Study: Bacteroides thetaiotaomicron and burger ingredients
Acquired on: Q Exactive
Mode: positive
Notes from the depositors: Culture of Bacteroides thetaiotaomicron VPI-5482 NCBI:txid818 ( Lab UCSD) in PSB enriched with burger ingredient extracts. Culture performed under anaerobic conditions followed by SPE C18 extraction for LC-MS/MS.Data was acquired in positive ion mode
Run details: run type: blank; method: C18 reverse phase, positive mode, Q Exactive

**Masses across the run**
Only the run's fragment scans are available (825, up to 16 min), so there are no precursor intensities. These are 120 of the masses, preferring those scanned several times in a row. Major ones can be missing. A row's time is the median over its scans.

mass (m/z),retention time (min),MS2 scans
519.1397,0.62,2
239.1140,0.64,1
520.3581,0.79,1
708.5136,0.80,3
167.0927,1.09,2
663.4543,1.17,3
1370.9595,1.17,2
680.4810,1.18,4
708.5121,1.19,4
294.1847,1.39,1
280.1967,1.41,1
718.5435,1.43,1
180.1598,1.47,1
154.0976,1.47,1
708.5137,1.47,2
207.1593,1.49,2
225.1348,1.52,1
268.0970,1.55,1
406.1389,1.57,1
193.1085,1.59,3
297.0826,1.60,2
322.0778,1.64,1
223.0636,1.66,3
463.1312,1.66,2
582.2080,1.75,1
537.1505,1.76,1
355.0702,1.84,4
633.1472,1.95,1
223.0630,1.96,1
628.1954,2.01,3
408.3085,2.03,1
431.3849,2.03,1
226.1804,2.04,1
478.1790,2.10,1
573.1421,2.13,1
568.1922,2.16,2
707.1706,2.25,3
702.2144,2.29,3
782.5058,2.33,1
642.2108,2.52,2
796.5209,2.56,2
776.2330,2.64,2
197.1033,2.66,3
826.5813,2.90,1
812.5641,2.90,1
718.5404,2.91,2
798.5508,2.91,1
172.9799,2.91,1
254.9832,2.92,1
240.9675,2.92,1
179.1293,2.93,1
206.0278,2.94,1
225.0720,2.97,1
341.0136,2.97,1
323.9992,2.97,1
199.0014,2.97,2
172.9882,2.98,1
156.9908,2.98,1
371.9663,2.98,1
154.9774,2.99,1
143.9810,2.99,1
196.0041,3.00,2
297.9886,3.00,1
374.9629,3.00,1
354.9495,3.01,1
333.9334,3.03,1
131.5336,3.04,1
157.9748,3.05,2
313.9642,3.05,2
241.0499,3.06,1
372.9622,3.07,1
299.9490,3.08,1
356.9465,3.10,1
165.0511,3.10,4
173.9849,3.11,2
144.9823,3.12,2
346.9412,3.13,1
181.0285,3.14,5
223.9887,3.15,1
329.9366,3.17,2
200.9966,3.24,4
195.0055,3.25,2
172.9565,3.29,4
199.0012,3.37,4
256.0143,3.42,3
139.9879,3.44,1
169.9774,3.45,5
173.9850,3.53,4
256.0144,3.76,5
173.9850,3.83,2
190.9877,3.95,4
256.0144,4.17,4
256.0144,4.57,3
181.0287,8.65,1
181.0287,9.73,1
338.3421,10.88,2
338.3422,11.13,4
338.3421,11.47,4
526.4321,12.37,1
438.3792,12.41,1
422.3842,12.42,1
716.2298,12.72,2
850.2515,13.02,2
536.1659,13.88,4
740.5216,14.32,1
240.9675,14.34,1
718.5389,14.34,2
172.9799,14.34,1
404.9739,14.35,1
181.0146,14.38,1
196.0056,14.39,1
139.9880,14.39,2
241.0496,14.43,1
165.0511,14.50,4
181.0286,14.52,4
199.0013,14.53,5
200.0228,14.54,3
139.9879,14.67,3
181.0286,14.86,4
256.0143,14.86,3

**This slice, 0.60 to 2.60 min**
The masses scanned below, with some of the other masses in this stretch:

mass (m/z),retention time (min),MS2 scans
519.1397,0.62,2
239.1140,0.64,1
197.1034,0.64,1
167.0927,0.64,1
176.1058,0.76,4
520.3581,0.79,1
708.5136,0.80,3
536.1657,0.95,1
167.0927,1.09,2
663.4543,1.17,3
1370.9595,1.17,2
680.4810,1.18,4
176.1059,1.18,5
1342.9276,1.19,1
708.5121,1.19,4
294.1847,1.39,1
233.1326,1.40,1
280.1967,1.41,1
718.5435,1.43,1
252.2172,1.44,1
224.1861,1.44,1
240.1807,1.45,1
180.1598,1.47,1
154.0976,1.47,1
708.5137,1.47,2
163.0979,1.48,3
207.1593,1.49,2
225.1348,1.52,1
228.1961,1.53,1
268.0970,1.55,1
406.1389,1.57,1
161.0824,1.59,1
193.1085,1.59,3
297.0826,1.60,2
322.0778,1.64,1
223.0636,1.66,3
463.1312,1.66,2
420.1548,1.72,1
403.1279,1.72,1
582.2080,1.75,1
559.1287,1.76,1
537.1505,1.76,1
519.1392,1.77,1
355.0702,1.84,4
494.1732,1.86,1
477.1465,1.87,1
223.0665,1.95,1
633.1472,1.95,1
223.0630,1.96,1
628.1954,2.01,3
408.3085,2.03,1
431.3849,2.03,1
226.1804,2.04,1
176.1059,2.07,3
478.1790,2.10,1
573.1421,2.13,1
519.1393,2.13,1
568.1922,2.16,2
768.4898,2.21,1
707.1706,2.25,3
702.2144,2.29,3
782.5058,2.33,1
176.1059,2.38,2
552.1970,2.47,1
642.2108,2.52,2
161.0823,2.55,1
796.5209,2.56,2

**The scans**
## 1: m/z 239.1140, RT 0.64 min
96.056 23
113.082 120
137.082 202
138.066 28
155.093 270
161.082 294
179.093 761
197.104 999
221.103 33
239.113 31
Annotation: Ion C10H15N4O3+, likely [M+H]+ of C10H14N4O3; structure open.
Fragment ions:
239.113 C10H15N4O3+ (precursor)
197.104 C8H13N4O2+
179.093 C8H11N4O+
161.082 C8H9N4+
155.093 C6H11N4O+
137.082 C6H9N4+
113.082 C4H9N4+

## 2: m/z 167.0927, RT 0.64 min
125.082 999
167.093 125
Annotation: Ion C7H11N4O+, likely [M+H]+ of C7H10N4O; structure open.
Fragment ions:
167.093 C7H11N4O+ (precursor)
125.082 C5H9N4+
Ranked candidates for C7H10N4O [M+H]+:
CC(=O)Nc1nnc(C)c(C)n1 (in silico): 0.10
CC(=O)Nc1ncc(C)c(N)n1 (in silico): 0.06
not listed: 0.84

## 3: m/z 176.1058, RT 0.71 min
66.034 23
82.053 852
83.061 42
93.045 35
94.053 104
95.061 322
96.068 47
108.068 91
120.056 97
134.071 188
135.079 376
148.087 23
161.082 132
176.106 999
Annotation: Low-mass fragments fit 161.082 C8H9N4+, 134.071 C7H8N3+, 120.056 C6H6N3+. Formula: undetermined. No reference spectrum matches.

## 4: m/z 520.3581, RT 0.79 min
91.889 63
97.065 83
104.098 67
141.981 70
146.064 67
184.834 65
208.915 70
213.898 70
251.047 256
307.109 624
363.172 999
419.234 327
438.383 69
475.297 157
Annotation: Tentatively bis(2,4-ditert-butylphenyl) ethyl phosphate, CCOP(=O)(Oc1ccc(C(C)(C)C)cc1C(C)(C)C)Oc1ccc(C(C)(C)C)cc1C(C)(C)C (C30H47O4P, [M+NH4]+).
Fragment ions:
475.297 C28H44O4P+
419.234 C24H36O4P+
363.172 C20H28O4P+
307.109 C16H20O4P+
251.047 C12H12O4P+
97.065 C6H9O+
Ranked candidates for C30H47O4P [M+NH4]+:
bis(2,4-ditert-butylphenyl) ethyl phosphate, CCOP(=O)(Oc1ccc(C(C)(C)C)cc1C(C)(C)C)Oc1ccc(C(C)(C)C)cc1C(C)(C)C: 0.62
not listed: 0.38

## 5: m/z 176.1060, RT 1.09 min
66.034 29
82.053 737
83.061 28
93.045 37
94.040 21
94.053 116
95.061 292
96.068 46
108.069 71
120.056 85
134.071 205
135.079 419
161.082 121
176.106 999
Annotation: Low-mass fragments fit 161.082 C8H9N4+, 134.071 C7H8N3+, 120.056 C6H6N3+. Formula: undetermined. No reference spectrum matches.

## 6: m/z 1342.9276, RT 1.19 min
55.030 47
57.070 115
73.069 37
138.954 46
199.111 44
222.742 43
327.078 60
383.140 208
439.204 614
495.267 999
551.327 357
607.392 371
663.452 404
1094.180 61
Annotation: Likely Tris(2,4-di-tert-butylphenyl)phosphate, CC(C)(C)c1ccc(OP(=O)(Oc2ccc(C(C)(C)C)cc2C(C)(C)C)Oc2ccc(C(C)(C)C)cc2C(C)(C)C)c(C(C)(C)C)c1 (C42H63O4P, [2M+NH4]+). Likely class: Organic phosphoric acids and derivatives. This ion alone may not settle the call.
Fragment ions:
495.267 C30H40O4P+
439.204 C26H32O4P+
327.078 C18H16O4P+
57.070 C4H9+ (piece *C(C)(C)C)

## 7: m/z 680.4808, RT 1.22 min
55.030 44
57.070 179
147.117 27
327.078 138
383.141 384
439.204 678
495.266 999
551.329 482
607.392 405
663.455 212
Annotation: Comes out with scan 6, and the two masses fit one molecule, C42H63O4P, as [2M+NH4]+ there and [M+NH4]+ here. [M+NH4]+ of C42H63O4P: Tris(2,4-di-tert-butylphenyl)phosphate, CC(C)(C)c1ccc(OP(=O)(Oc2ccc(C(C)(C)C)cc2C(C)(C)C)Oc2ccc(C(C)(C)C)cc2C(C)(C)C)c(C(C)(C)C)c1, or an isomer much like it. Likely class: Organic phosphoric acids and derivatives.
Fragment ions:
663.455 C42H64O4P+
607.392 C38H56O4P+
551.329 C34H48O4P+
495.266 C30H40O4P+
439.204 C26H32O4P+
383.141 C22H24O4P+
327.078 C18H16O4P+
57.070 C4H9+
Ranked candidates for C42H63O4P [M+NH4]+:
Tris(2,4-di-tert-butylphenyl)phosphate, CC(C)(C)c1ccc(OP(=O)(Oc2ccc(C(C)(C)C)cc2C(C)(C)C)Oc2ccc(C(C)(C)C)cc2C(C)(C)C)c(C(C)(C)C)c1: 0.42
not listed: 0.58

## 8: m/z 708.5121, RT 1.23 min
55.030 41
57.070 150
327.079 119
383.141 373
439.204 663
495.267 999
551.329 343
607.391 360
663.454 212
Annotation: Mass differences fit C2H7N to 663.454. Low-mass fragments fit 57.070 C4H9+. Candidate ion formulas, none certain: C44H71NO4P+, score 0.20. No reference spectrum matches.

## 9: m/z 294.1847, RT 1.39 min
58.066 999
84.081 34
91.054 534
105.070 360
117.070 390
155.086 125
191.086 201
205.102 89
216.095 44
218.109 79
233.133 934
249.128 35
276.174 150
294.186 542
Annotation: Tentatively Amitriptylinoxide, C[N+](C)([O-])CCC=C1c2ccccc2CCc2ccccc21 (C20H23NO, [M+H]+). Likely class: Dibenzocycloheptenes.
Fragment ions:
294.186 C20H24NO+ (precursor)
276.174 C20H22N+
233.133 C18H17+
205.102 C16H13+
191.086 C15H11+
155.086 C12H11+
117.070 C9H9+
105.070 C8H9+
91.054 C7H7+
58.066 C3H8N+
Ranked candidates for C20H23NO [M+H]+:
Amitriptylinoxide, C[N+](C)([O-])CCC=C1c2ccccc2CCc2ccccc21: 0.57
C[N+](C)([O-])CCCC12CC(c3ccccc31)c1ccccc12: 0.07
not listed: 0.36

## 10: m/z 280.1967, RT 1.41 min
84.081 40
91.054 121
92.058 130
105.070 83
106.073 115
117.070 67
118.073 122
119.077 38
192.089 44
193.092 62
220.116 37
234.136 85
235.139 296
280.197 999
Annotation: Mass differences fit C2H7N to 235.139. Formula: undetermined. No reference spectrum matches.

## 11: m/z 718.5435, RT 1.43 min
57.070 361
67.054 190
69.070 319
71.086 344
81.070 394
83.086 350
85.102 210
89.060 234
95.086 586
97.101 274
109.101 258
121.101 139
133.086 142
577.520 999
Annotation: Low-mass fragments fit 133.086 C6H13O3+, 121.101 C9H13+, 109.101 C8H13+, 97.101 C7H13+, 95.086 C7H11+, 89.060 C4H9O2+, 85.102 C6H13+, 83.086 C6H11+, 81.070 C6H9+, 71.086 C5H11+, 69.070 C5H9+, 67.054 C5H7+, 57.070 C4H9+. Formula: undetermined. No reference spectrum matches.

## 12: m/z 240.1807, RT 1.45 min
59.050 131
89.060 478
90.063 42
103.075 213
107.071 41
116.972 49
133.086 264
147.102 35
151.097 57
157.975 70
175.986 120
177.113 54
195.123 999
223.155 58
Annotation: Likely 3,6,9,12-Tetraoxatetradecan-1-ol, CCOCCOCCOCCOCCO (C10H22O5, [M+NH4]+). Likely class: Organooxygen compounds.
Fragment ions:
223.155 C10H23O5+
195.123 C8H19O5+
177.113 C8H17O4+
151.097 C6H15O4+ (piece *OCCOCCOCCO)
107.071 C4H11O3+ (piece *OCCOCCO)
103.075 C5H11O2+ (piece *COCCOCC)
89.060 C4H9O2+
59.050 C3H7O+
Ranked candidates for C10H22O5 [M+NH4]+:
3,6,9,12-Tetraoxatetradecan-1-ol, CCOCCOCCOCCOCCO: 0.71
not listed: 0.29

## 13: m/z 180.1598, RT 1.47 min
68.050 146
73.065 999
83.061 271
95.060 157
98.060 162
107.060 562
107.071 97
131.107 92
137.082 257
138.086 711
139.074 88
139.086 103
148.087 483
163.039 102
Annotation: Low-mass fragments fit 107.071 C4H11O3+. Formula: undetermined. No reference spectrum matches.

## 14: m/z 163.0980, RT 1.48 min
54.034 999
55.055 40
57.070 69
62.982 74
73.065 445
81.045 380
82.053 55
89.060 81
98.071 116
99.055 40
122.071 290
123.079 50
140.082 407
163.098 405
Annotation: Ion C8H11N4+, likely [M+H]+ of C8H10N4; structure open.
Fragment ions:
163.098 C8H11N4+ (precursor)
122.071 C6H8N3+
98.071 C4H8N3+
81.045 C4H5N2+
57.070 C4H9+
54.034 C3H4N+

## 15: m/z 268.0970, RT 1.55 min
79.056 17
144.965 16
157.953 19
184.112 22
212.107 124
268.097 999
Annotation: Composition C16H14NO3+; not identified further.
Fragment ions:
268.097 C16H14NO3+ (precursor)
212.107 C14H14NO+
184.112 C13H14N+

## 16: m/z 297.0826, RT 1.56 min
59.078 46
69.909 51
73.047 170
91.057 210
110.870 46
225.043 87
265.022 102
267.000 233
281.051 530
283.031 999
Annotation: Probably not a sample metabolite as such: iron adduct ion, FeC10H25O4S+.

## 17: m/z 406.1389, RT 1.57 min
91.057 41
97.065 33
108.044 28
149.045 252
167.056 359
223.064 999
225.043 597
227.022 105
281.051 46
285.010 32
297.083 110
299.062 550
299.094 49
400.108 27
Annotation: Reads as siloxane background ion.

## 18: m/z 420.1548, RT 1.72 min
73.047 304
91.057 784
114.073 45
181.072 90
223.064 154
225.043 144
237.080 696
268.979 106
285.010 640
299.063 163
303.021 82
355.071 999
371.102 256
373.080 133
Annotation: Reads as siloxane background ion.

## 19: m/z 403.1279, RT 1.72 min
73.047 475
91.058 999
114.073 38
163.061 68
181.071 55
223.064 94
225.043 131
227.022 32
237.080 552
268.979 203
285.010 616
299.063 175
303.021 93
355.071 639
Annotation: Reads as siloxane background ion.

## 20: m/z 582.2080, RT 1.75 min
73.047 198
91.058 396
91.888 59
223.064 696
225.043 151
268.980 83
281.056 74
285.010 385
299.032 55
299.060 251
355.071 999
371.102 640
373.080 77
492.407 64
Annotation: Reads as siloxane background ion.

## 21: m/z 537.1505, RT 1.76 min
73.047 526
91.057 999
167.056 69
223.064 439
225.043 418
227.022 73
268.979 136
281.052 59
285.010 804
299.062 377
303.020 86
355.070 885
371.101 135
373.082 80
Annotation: Reads as siloxane background ion.

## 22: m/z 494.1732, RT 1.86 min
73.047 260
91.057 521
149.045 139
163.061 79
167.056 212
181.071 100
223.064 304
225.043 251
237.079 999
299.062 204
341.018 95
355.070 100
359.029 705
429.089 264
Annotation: Reads as siloxane background ion.

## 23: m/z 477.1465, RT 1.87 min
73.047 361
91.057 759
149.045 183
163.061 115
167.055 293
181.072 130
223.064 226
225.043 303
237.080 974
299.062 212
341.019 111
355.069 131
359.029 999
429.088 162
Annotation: Reads as siloxane background ion.

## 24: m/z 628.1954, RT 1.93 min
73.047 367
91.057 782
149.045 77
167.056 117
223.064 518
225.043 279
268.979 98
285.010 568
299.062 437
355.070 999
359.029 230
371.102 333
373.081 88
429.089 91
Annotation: Reads as siloxane background ion.

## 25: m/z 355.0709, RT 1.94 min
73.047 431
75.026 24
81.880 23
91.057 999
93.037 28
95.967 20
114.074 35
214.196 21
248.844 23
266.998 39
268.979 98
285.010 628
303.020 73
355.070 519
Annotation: Reads as siloxane background ion.

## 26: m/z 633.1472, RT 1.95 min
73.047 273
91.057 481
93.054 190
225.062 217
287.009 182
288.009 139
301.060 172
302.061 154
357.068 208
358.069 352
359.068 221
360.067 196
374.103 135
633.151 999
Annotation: Low-mass fragments fit 93.054 C3H9O3+. Formula: undetermined. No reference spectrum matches.

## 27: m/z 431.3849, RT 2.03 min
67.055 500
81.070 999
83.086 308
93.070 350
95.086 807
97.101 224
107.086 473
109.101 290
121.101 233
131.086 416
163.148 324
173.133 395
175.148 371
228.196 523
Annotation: Candidate ion formulas, none certain: C24H51N2O4+, score 0.67. Under C24H51N2O4+: peaks explained: 228.196 C13H26NO2+, 175.148 C13H19+, 173.133 C13H17+, 163.148 C12H19+, 131.086 C10H11+, 121.101 C9H13+, 109.101 C8H13+, 107.086 C8H11+, 97.101 C7H13+, 95.086 C7H11+, 93.070 C7H9+, 83.086 C6H11+, 81.070 C6H9+, 67.055 C5H7+. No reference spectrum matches.

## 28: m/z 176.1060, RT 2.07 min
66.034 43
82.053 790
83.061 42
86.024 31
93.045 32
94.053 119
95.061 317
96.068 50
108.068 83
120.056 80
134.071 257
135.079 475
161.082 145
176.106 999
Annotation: Low-mass fragments fit 161.082 C8H9N4+, 134.071 C7H8N3+, 120.056 C6H6N3+, 66.034 C4H4N+. Formula: undetermined. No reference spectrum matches.

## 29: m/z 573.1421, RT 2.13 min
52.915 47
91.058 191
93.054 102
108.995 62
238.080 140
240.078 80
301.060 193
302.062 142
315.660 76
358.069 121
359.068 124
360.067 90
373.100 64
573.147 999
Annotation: Low-mass fragments fit 93.054 C3H9O3+. Candidate ion formulas, none certain: C27H26N4NaO7S+, score 0.09. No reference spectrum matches.

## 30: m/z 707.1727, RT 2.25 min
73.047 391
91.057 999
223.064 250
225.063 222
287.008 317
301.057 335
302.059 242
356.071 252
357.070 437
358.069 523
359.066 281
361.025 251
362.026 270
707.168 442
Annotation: Formula: undetermined. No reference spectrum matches.

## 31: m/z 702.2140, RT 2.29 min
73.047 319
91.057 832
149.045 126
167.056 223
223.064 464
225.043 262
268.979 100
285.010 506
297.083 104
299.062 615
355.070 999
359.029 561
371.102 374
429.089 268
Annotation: Reads as siloxane background ion.

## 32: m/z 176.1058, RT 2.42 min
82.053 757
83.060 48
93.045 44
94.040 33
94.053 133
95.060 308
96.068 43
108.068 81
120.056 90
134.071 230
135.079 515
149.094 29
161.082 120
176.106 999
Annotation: Low-mass fragments fit 161.082 C8H9N4+, 134.071 C7H8N3+, 120.056 C6H6N3+. Formula: undetermined. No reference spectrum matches.

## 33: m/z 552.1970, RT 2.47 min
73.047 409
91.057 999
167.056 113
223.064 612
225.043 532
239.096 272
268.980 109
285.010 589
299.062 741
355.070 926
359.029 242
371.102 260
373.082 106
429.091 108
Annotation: Reads as siloxane background ion.

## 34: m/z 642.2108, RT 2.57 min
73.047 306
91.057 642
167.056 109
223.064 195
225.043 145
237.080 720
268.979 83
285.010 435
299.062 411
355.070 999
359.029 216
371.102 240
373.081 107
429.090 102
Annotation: Reads as siloxane background ion.

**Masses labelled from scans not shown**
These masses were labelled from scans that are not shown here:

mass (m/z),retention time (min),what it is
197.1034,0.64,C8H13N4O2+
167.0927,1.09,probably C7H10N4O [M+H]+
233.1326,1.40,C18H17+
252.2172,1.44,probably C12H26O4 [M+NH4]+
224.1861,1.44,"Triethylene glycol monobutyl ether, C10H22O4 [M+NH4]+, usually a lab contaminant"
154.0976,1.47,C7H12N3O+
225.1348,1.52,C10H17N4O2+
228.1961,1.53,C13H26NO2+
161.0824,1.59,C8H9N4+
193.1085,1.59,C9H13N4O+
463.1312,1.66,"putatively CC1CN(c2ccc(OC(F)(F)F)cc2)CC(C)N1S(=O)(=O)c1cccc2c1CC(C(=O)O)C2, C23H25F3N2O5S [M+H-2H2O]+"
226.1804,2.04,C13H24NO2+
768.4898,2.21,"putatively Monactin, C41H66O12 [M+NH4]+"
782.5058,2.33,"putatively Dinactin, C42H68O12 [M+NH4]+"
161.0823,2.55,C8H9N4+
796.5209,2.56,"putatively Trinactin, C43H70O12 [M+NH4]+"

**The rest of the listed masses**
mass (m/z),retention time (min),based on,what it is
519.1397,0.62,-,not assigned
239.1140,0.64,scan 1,probably C10H14N4O3 [M+H]+
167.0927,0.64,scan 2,probably C7H10N4O [M+H]+
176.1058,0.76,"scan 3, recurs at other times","not assigned (perhaps background, or a peak's tail)"
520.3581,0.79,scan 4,"tentatively bis(2,4-ditert-butylphenyl) ethyl phosphate, C30H47O4P [M+NH4]+, usually a lab contaminant"
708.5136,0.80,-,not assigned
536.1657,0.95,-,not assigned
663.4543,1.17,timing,"probably [M+H]+ of the molecule that gives 680.4810 (Tris(2,4-di-tert-butylphenyl)phosphate or an isomer), usually a lab contaminant"
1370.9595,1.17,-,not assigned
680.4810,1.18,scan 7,"Tris(2,4-di-tert-butylphenyl)phosphate or an isomer, C42H63O4P [M+NH4]+, usually a lab contaminant"
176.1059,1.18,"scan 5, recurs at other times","not assigned (perhaps background, or a peak's tail)"
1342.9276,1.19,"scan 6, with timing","probably [2M+NH4]+ of the molecule that gives 680.4810 (Tris(2,4-di-tert-butylphenyl)phosphate or an isomer), usually a lab contaminant"
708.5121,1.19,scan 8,not assigned
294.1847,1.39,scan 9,"tentatively Amitriptylinoxide, C20H23NO [M+H]+"
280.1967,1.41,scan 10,not assigned
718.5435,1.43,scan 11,not assigned
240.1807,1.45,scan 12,"likely 3,6,9,12-Tetraoxatetradecan-1-ol, C10H22O5 [M+NH4]+, usually a lab contaminant"
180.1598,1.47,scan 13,not assigned
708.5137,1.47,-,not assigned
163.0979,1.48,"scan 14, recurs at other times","probably C8H10N4 [M+H]+ (perhaps background, or a peak's tail)"
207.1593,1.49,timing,"probably [M+H]+ of the molecule that gives 224.1861 (Triethylene glycol monobutyl ether), usually a lab contaminant"
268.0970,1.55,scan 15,C16H14NO3+
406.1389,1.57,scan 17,probably a siloxane background ion
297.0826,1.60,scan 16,probably an iron adduct ion
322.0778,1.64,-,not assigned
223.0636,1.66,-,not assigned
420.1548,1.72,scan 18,probably a siloxane background ion
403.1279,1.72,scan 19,probably a siloxane background ion
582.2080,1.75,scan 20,probably a siloxane background ion
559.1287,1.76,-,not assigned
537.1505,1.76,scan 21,probably a siloxane background ion
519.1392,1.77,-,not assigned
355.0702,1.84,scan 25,probably a siloxane background ion
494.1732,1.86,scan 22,probably a siloxane background ion
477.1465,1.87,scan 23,probably a siloxane background ion
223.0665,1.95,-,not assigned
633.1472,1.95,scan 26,not assigned
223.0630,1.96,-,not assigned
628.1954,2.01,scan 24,probably a siloxane background ion
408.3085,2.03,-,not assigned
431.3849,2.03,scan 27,not assigned
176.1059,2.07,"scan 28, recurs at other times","not assigned (perhaps background, or a peak's tail)"
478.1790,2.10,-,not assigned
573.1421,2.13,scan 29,not assigned
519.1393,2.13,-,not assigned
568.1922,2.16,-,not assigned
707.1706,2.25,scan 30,not assigned
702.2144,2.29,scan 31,probably a siloxane background ion
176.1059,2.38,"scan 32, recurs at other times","not assigned (perhaps background, or a peak's tail)"
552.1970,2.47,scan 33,probably a siloxane background ion
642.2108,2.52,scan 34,probably a siloxane background ion

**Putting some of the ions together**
- At 1.18 min, 3 masses probably come from one molecule, Tris(2,4-di-tert-butylphenyl)phosphate or an isomer (C42H63O4P), usually a lab contaminant: 680.4810 [M+NH4]+, 663.4543 [M+H]+ and 1342.9276 [2M+NH4]+.
- At 1.44 min, 2 masses probably come from one molecule, Triethylene glycol monobutyl ether (C10H22O4), usually a lab contaminant: 224.1861 [M+NH4]+ and 207.1593 [M+H]+.